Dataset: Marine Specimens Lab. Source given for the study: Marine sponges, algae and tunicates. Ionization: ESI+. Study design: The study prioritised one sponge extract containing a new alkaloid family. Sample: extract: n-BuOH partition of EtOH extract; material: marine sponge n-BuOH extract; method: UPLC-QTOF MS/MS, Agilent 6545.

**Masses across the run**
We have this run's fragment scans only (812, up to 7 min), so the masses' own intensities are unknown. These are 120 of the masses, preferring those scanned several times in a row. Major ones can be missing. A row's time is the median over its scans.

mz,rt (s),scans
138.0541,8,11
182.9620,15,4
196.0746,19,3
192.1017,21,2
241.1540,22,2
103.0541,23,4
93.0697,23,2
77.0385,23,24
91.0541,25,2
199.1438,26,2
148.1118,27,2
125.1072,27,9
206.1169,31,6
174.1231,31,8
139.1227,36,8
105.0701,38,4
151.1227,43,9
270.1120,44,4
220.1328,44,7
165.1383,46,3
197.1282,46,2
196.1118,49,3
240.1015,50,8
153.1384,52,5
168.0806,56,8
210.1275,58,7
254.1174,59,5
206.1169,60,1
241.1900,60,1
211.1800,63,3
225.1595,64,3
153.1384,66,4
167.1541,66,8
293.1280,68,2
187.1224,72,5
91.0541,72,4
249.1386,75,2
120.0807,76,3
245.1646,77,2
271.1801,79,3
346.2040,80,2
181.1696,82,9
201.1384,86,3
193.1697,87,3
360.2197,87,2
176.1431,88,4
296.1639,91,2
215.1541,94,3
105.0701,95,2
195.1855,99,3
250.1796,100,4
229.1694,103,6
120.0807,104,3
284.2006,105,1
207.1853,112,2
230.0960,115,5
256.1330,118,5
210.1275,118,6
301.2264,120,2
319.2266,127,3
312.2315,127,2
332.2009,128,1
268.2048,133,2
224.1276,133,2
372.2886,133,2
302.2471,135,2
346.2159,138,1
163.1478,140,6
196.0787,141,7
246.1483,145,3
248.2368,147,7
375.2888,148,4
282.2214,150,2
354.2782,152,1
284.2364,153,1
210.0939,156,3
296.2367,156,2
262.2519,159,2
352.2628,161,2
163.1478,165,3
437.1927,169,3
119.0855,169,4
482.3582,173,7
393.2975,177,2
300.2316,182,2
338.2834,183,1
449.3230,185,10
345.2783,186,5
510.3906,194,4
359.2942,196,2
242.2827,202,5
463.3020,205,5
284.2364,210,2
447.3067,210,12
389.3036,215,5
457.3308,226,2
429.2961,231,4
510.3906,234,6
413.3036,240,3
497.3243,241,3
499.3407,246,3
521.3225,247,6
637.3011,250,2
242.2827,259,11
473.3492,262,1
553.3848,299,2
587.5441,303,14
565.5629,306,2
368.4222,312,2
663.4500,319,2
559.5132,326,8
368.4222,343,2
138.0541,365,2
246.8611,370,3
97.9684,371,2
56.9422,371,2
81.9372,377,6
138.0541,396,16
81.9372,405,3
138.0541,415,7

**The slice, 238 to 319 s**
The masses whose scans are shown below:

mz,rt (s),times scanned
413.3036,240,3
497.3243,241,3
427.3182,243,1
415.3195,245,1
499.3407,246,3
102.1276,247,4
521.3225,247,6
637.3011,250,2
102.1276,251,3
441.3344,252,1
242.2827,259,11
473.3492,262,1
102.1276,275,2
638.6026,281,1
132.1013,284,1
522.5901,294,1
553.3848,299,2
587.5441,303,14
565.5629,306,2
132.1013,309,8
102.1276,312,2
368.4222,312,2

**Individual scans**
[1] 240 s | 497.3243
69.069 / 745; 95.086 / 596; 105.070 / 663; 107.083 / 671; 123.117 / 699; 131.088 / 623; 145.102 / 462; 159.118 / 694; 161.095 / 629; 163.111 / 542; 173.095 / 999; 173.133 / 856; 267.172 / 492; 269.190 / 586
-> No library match. No confident formula. Fragments with one fitting formula: 173.133 C13H17+, 145.102 C11H13+, 123.117 C9H15+, 105.070 C8H9+, 95.086 C7H11+, 69.069 C5H9+.

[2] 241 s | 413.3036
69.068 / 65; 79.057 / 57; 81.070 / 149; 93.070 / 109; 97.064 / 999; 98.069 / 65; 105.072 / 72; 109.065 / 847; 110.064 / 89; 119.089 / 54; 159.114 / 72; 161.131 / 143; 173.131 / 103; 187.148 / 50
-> Likely formula C27H40O3 ([M+H]+, ion C27H41O3+). Likely class: Steroids and steroid derivatives.
Fragment ions:
- 81.070 C6H9+
- 93.070 C7H9+
- 97.064 C6H9O+
- 109.065 C7H9O+
- 161.131 C12H17+
- 173.131 C13H17+
- 187.148 C14H19+

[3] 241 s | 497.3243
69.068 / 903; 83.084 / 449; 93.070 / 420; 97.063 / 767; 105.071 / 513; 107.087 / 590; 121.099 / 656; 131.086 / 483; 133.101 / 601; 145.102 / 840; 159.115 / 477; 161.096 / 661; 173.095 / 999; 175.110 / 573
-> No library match. No confident formula. Fragments with one fitting formula: 145.102 C11H13+, 133.101 C10H13+, 131.086 C10H11+, 93.070 C7H9+, 83.084 C6H11+, 69.068 C5H9+.

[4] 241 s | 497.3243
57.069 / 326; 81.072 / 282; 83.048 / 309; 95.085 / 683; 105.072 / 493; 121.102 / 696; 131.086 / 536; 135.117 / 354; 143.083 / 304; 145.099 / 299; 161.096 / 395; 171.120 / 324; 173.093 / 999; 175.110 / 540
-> Tentative composition C31H45O5+. Some main peaks are unassigned, so the spectrum may be mixed.

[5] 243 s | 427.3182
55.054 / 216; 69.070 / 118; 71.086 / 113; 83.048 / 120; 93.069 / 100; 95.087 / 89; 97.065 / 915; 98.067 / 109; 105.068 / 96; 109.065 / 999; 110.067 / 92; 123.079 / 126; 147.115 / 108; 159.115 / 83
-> Level 3: related to the [M+H]+ ion of Testosterone cypionate, CC12CCC(=O)C=C1CCC1C2CCC2(C)C(OC(=O)CCC3CCCC3)CCC12, with +CH2 (+14.0157 Da). Formula C28H42O3, [M+H]+. The scaffold is a hypothesis.
Fragment ions:
- 55.054 C4H7+
- 69.070 C5H9+
- 83.048 C5H7O+
- 93.069 C7H9+
- 97.065 C6H9O+
- 109.065 C7H9O+

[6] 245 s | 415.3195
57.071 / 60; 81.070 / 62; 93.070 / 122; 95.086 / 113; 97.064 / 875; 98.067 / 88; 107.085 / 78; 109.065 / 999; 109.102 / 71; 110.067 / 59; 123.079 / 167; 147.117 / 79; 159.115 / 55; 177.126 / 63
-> Tentatively Delta4-dafachronate, CC(CCCC(C)C1CCC2C3CCC4=CC(=O)CCC4(C)C3CCC12C)C(=O)O or a related isomer (C27H42O3, [M+H]+). Likely class: Steroids and steroid derivatives.
Ranked candidates for C27H42O3 [M+H]+:
- Delta4-dafachronate, CC(CCCC(C)C1CCC2C3CCC4=CC(=O)CCC4(C)C3CCC12C)C(=O)O: 35%
- CC(C)CCCC(C(=O)O)C1CCC2C3CCC4=CC(=O)CCC4(C)C3CCC12C (in silico): 5%
- other: 60%
Fragment ions:
- 57.071 C4H9+
- 81.070 C6H9+
- 93.070 C7H9+
- 95.086 C7H11+
- 97.064 C6H9O+
- 107.085 C8H11+
- 109.065 C7H9O+
- 109.102 C8H13+
- 147.117 C11H15+
- 159.115 C12H15+
- 177.126 C12H17O+

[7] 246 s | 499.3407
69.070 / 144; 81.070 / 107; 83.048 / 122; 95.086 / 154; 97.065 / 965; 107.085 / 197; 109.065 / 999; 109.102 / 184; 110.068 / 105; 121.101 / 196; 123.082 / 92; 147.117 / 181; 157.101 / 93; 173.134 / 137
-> Likely formula C31H46O5 ([M+H]+, ion C31H47O5+). Likely class: Steroids and steroid derivatives.
Fragment ions:
- 69.070 C5H9+
- 81.070 C6H9+
- 83.048 C5H7O+
- 95.086 C7H11+
- 97.065 C6H9O+
- 107.085 C8H11+
- 109.065 C7H9O+
- 109.102 C8H13+
- 121.101 C9H13+
- 123.082 C8H11O+
- 147.117 C11H15+
- 157.101 C12H13+

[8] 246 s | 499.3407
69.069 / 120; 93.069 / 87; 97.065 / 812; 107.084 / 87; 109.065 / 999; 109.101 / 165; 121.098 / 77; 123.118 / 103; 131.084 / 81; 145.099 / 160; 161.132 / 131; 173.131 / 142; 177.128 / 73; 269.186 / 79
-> Likely formula C31H46O5 ([M+H]+, ion C31H47O5+). Likely class: Steroids and steroid derivatives.
Fragment ions:
- 69.069 C5H9+
- 93.069 C7H9+
- 97.065 C6H9O+
- 109.065 C7H9O+
- 109.101 C8H13+
- 123.118 C9H15+
- 161.132 C12H17+
- 173.131 C13H17+
- 177.128 C12H17O+

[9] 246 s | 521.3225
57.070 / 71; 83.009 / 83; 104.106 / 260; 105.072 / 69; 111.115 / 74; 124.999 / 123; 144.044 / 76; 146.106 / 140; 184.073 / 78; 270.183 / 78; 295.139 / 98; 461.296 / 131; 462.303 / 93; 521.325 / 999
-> Comes out with scan 7, and together they fit one molecule, C31H46O5, as [M+H]+ there and [M+Na]+ here. Without that clue: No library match. No confident formula. Fragments with one fitting formula: 104.106 C5H14NO+, 57.070 C4H9+.

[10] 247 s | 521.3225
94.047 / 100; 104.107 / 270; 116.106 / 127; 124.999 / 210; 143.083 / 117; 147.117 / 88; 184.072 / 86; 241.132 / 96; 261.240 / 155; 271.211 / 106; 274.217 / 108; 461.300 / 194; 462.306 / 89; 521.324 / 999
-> Elutes with scan 7, and the two masses fit one molecule, C31H46O5, as [M+H]+ there and [M+Na]+ here. Going by this scan only: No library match. No confident formula. Losses from the precursor: C2H4O2 to 461.300. Fragments with one fitting formula: 147.117 C11H15+, 104.107 C5H14NO+.

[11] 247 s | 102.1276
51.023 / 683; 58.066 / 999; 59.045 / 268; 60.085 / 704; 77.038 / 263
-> The ion is C6H16N+.

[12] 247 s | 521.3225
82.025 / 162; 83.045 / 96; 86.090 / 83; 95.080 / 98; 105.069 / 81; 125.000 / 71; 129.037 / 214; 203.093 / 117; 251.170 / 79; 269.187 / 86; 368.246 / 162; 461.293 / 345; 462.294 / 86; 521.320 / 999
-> Comes out with scan 7, and the two masses fit one molecule, C31H46O5, as [M+H]+ there and [M+Na]+ here. The ion is then C31H46NaO5+.

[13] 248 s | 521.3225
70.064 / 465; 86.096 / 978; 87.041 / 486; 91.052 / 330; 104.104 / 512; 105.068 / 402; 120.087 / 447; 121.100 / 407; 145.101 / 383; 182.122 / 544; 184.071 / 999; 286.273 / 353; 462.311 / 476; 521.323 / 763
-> Elutes with scan 7, and together they fit one molecule, C31H46O5, as [M+H]+ there and [M+Na]+ here. Without that clue: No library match. No confident formula. Fragments with one fitting formula: 145.101 C11H13+, 86.096 C5H12N+, 70.064 C4H8N+.

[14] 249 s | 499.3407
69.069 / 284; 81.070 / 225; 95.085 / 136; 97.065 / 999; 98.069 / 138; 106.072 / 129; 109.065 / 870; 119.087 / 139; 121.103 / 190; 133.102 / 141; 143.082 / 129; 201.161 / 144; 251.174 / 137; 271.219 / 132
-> Tentative composition C31H47O5+. Likely class: Steroids and steroid derivatives.
Fragment ions:
- 69.069 C5H9+
- 81.070 C6H9+
- 95.085 C7H11+
- 97.065 C6H9O+
- 109.065 C7H9O+
- 119.087 C9H11+
- 133.102 C10H13+

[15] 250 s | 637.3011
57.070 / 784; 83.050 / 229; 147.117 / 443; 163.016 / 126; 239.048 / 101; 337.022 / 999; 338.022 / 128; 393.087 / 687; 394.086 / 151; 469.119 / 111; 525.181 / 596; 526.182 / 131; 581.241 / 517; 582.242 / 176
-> Likely formula C33H50O8P2 ([M+H]+, ion C33H51O8P2+).
Ranked candidates for C33H50O8P2 [M+H]+:
- CC(C)(C)c1ccc(OP2(=O)OCC3(CO2)COP(=O)(Oc2ccc(C(C)(C)C)cc2C(C)(C)C)OC3)c(C(C)(C)C)c1: 48%
- other: 52%
Fragment ions:
- 57.070 C4H9+
- 83.050 C5H7O+
- 147.117 C11H15+
- 393.087 C15H23O8P2+
- 469.119 C21H27O8P2+
- 525.181 C25H35O8P2+
- 581.241 C29H43O8P2+ loss of C4H8

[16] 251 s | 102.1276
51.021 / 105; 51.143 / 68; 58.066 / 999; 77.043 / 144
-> Likely formula C6H15N ([M+H]+, ion C6H16N+). Likely class: Organonitrogen compounds.
Ranked candidates:
- Triethylamine, CCN(CC)CC as [M+H]+: 40%
- trimethyl(propyl)azanium, CCC[N+](C)(C)C as [M]+: 22%
- N,N-dimethylbutylamine, CCCCN(C)C as [M+H]+: 5%
- diethyl(dimethyl)azanium, CC[N+](C)(C)CC as [M]+: 4%
- other: 29%
Fragment ions:
- 58.066 C3H8N+ loss of C3H8

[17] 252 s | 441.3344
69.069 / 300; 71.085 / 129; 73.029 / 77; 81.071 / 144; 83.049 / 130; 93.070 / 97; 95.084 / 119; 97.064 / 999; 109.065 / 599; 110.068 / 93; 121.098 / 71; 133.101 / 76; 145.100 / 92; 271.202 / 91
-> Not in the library, but it fragments like testosterone 4-methylvalerate (CC(C)CCC(=O)OC1CCC2C3CCC4=CC(=O)CCC4(C)C3CCC12C) offset by +54.0470 = +C4H6. So [M+H]+ of C29H44O3. The formula is firmer than the structure.
Fragment ions:
- 69.069 C5H9+
- 71.085 C5H11+
- 81.071 C6H9+
- 83.049 C5H7O+
- 93.070 C7H9+
- 97.064 C6H9O+
- 109.065 C7H9O+
- 133.101 C10H13+
- 145.100 C11H13+

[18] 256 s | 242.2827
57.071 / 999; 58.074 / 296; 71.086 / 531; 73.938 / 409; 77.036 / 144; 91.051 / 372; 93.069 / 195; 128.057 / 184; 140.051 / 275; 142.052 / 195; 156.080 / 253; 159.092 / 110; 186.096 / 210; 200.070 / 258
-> The ion is C16H36N+. Some main peaks are unassigned, so the spectrum may be mixed.

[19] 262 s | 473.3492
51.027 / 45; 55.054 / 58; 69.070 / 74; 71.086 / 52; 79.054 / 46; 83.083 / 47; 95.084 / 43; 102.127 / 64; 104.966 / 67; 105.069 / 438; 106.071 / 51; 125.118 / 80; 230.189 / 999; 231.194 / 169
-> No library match. No confident formula. Fragments with one fitting formula: 102.127 C6H16N+, 71.086 C5H11+, 69.070 C5H9+, 55.054 C4H7+.

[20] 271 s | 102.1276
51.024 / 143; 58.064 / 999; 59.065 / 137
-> Likely Triethylamine, CCN(CC)CC (C6H15N, [M+H]+). Likely class: Organonitrogen compounds.
Ranked candidates for C6H15N [M+H]+:
- Triethylamine, CCN(CC)CC: 76%
- other: 24%
Fragment ions:
- 58.064 C3H8N+ loss of C3H8

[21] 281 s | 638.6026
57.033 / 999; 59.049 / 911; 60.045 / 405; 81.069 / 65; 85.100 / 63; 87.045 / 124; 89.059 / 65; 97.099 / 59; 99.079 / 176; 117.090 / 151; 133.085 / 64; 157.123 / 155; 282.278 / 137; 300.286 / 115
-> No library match. Candidate ion formulas, none certain: C40H80NO4+, score 0.49. Fragments with one fitting formula: 89.059 C4H9O2+, 87.045 C4H7O2+, 85.100 C6H13+, 60.045 C2H6NO+, 59.049 C3H7O+, 57.033 C3H5O+.

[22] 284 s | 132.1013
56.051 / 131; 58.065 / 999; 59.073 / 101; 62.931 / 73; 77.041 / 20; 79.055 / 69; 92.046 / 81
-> The ion is C6H14NO2+. A better scan would help confirm this.
Fragment ions:
- 58.065 C3H8N+ loss of C3H6O2
- 79.055 C6H7+ loss of 2 H2O + NH3

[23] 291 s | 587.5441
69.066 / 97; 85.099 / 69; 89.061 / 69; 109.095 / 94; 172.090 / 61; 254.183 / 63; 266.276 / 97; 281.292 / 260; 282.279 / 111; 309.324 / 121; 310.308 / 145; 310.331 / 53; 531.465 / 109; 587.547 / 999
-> The ion is C36H72N2NaO2+. Another ion of the same compound would help confirm this.

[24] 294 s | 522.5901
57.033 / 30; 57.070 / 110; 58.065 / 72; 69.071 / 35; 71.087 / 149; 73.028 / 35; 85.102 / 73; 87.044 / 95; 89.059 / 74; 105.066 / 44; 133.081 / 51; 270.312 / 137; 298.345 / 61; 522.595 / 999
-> Tentative composition C36H76N+. A better scan would help confirm this.

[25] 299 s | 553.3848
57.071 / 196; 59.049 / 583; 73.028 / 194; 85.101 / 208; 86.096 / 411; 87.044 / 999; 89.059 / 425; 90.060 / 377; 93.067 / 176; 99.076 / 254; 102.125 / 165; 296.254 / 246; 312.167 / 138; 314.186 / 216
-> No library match. No confident formula. Fragments with one fitting formula: 89.059 C4H9O2+, 87.044 C4H7O2+, 86.096 C5H12N+, 85.101 C6H13+, 73.028 C3H5O2+, 59.049 C3H7O+, 57.071 C4H9+.

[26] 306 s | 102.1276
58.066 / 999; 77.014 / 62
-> Likely formula C6H15N ([M+H]+, ion C6H16N+). A better scan would help confirm this.
Ranked candidates for C6H15N [M+H]+:
- Triethylamine, CCN(CC)CC: 27%
- Dipropylamine, CCCNCCC: 11%
- hexylamine, CCCCCCN: 6%
- other: 56%
Fragment ions:
- 58.066 C3H8N+ loss of C3H8

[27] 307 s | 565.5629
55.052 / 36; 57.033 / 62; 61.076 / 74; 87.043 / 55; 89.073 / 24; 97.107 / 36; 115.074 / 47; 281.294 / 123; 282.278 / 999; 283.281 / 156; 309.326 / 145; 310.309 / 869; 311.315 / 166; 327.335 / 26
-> [M+H]+ of C36H72N2O2; probably N-[2-(hexadecanoylamino)ethyl]octadecanamide, CCCCCCCCCCCCCCCCCC(=O)NCCNC(=O)CCCCCCCCCCCCCCC or a near isomer.
Fragment ions:
- 57.033 C3H5O+
- 61.076 C2H9N2+
- 87.043 C4H7O2+
- 281.294 C18H37N2+
- 282.278 C18H36NO+
- 309.326 C20H41N2+
- 310.309 C20H40NO+

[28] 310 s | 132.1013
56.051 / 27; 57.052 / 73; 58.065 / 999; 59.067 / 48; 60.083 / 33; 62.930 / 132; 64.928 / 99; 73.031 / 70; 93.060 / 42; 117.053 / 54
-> The ion is C6H14NO2+. A better scan would help confirm this.
Ranked candidates:
- Beta-alanine betaine, C[N+](C)(C)CCC(=O)[O-] as [M]+: 23%
- Alanine betaine, CC(C(=O)[O-])[N+](C)(C)C as [M+H]+: 6%
- (3-hydroxy-2-oxopropyl)-trimethylazanium, C[N+](C)(C)CC(=O)CO as [M]+: 5%
- (2-methoxy-2-oxoethyl)-trimethylazanium, COC(=O)C[N+](C)(C)C as [M]+: 4%
- other: 62%
Fragment ions:
- 58.065 C3H8N+ loss of C3H6O2

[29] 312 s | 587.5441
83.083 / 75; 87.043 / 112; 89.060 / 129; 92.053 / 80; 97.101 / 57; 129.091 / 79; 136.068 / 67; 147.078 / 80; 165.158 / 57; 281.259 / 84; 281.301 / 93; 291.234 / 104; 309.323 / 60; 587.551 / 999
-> Elutes with scan 27, and the two masses fit one molecule, C36H72N2O2, as [M+H]+ there and [M+Na]+ here. So this ion is probably C36H72N2NaO2+.

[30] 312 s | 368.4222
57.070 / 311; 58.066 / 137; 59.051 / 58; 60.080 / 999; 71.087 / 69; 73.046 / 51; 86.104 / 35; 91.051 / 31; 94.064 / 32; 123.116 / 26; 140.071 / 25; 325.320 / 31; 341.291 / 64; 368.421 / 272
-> Tentatively docosyl(trimethyl)azanium, CCCCCCCCCCCCCCCCCCCCCC[N+](C)(C)C or a related isomer (C25H54N, [M]+). Likely class: Organonitrogen compounds. A better scan would help confirm this.
Fragment ions:
- 57.070 C4H9+
- 58.066 C3H8N+
- 60.080 C3H10N+
- 368.421 C25H54N+ (precursor)

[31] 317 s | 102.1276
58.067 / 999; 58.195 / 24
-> The ion is C6H16N+. A better scan would help confirm this. Some main peaks are unassigned, so the spectrum may be mixed.

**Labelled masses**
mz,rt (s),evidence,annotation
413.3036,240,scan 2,probably C27H40O3 [M+H]+
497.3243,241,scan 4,tentatively C31H45O5+ (the spectrum may be mixed)
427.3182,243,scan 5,probably C28H42O3 [M+H]+
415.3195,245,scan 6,"tentatively Delta4-dafachronate or an isomer, C27H42O3 [M+H]+"
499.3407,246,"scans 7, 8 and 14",probably C31H46O5 [M+H]+
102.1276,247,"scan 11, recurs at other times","probably C6H16N+ (perhaps background, or a peak's tail)"
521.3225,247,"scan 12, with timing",probably [M+Na]+ of the molecule that gives 499.3407 (C31H46O5)
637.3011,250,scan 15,probably C33H50O8P2 [M+H]+
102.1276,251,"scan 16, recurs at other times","probably C6H15N [M+H]+ (perhaps background, or a peak's tail)"
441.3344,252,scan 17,probably C29H44O3 [M+H]+
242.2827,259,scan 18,probably C16H36N+ (the spectrum may be mixed)
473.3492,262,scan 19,unknown
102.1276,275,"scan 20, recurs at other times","likely Triethylamine, C6H15N [M+H]+, usually a lab contaminant (perhaps background, or a peak's tail)"
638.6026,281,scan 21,unknown
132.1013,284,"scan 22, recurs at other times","probably C6H14NO2+ (perhaps background, or a peak's tail)"
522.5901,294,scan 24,tentatively C36H76N+
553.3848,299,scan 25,unknown
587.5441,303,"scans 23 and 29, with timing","probably [M+Na]+ of the molecule that gives 565.5629 (likely N-[2-(hexadecanoylamino)ethyl]octadecanamide or an isomer), usually a lab contaminant"
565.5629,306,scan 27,"likely N-[2-(hexadecanoylamino)ethyl]octadecanamide or an isomer, C36H72N2O2 [M+H]+, usually a lab contaminant"
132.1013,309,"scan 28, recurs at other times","probably C6H14NO2+ (perhaps background, or a peak's tail)"
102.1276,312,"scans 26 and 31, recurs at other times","probably C6H15N [M+H]+ (perhaps background, or a peak's tail)"
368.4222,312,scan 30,"tentatively docosyl(trimethyl)azanium or an isomer, C25H54N [M]+, usually a lab contaminant"

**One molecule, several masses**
- At 246 s, 2 masses probably come from one molecule, C31H46O5: 499.3407 [M+H]+ and 521.3225 [M+Na]+.
- At 306 s, 2 masses probably come from one molecule, likely N-[2-(hexadecanoylamino)ethyl]octadecanamide or an isomer (C36H72N2O2), usually a lab contaminant: 565.5629 [M+H]+ and 587.5441 [M+Na]+.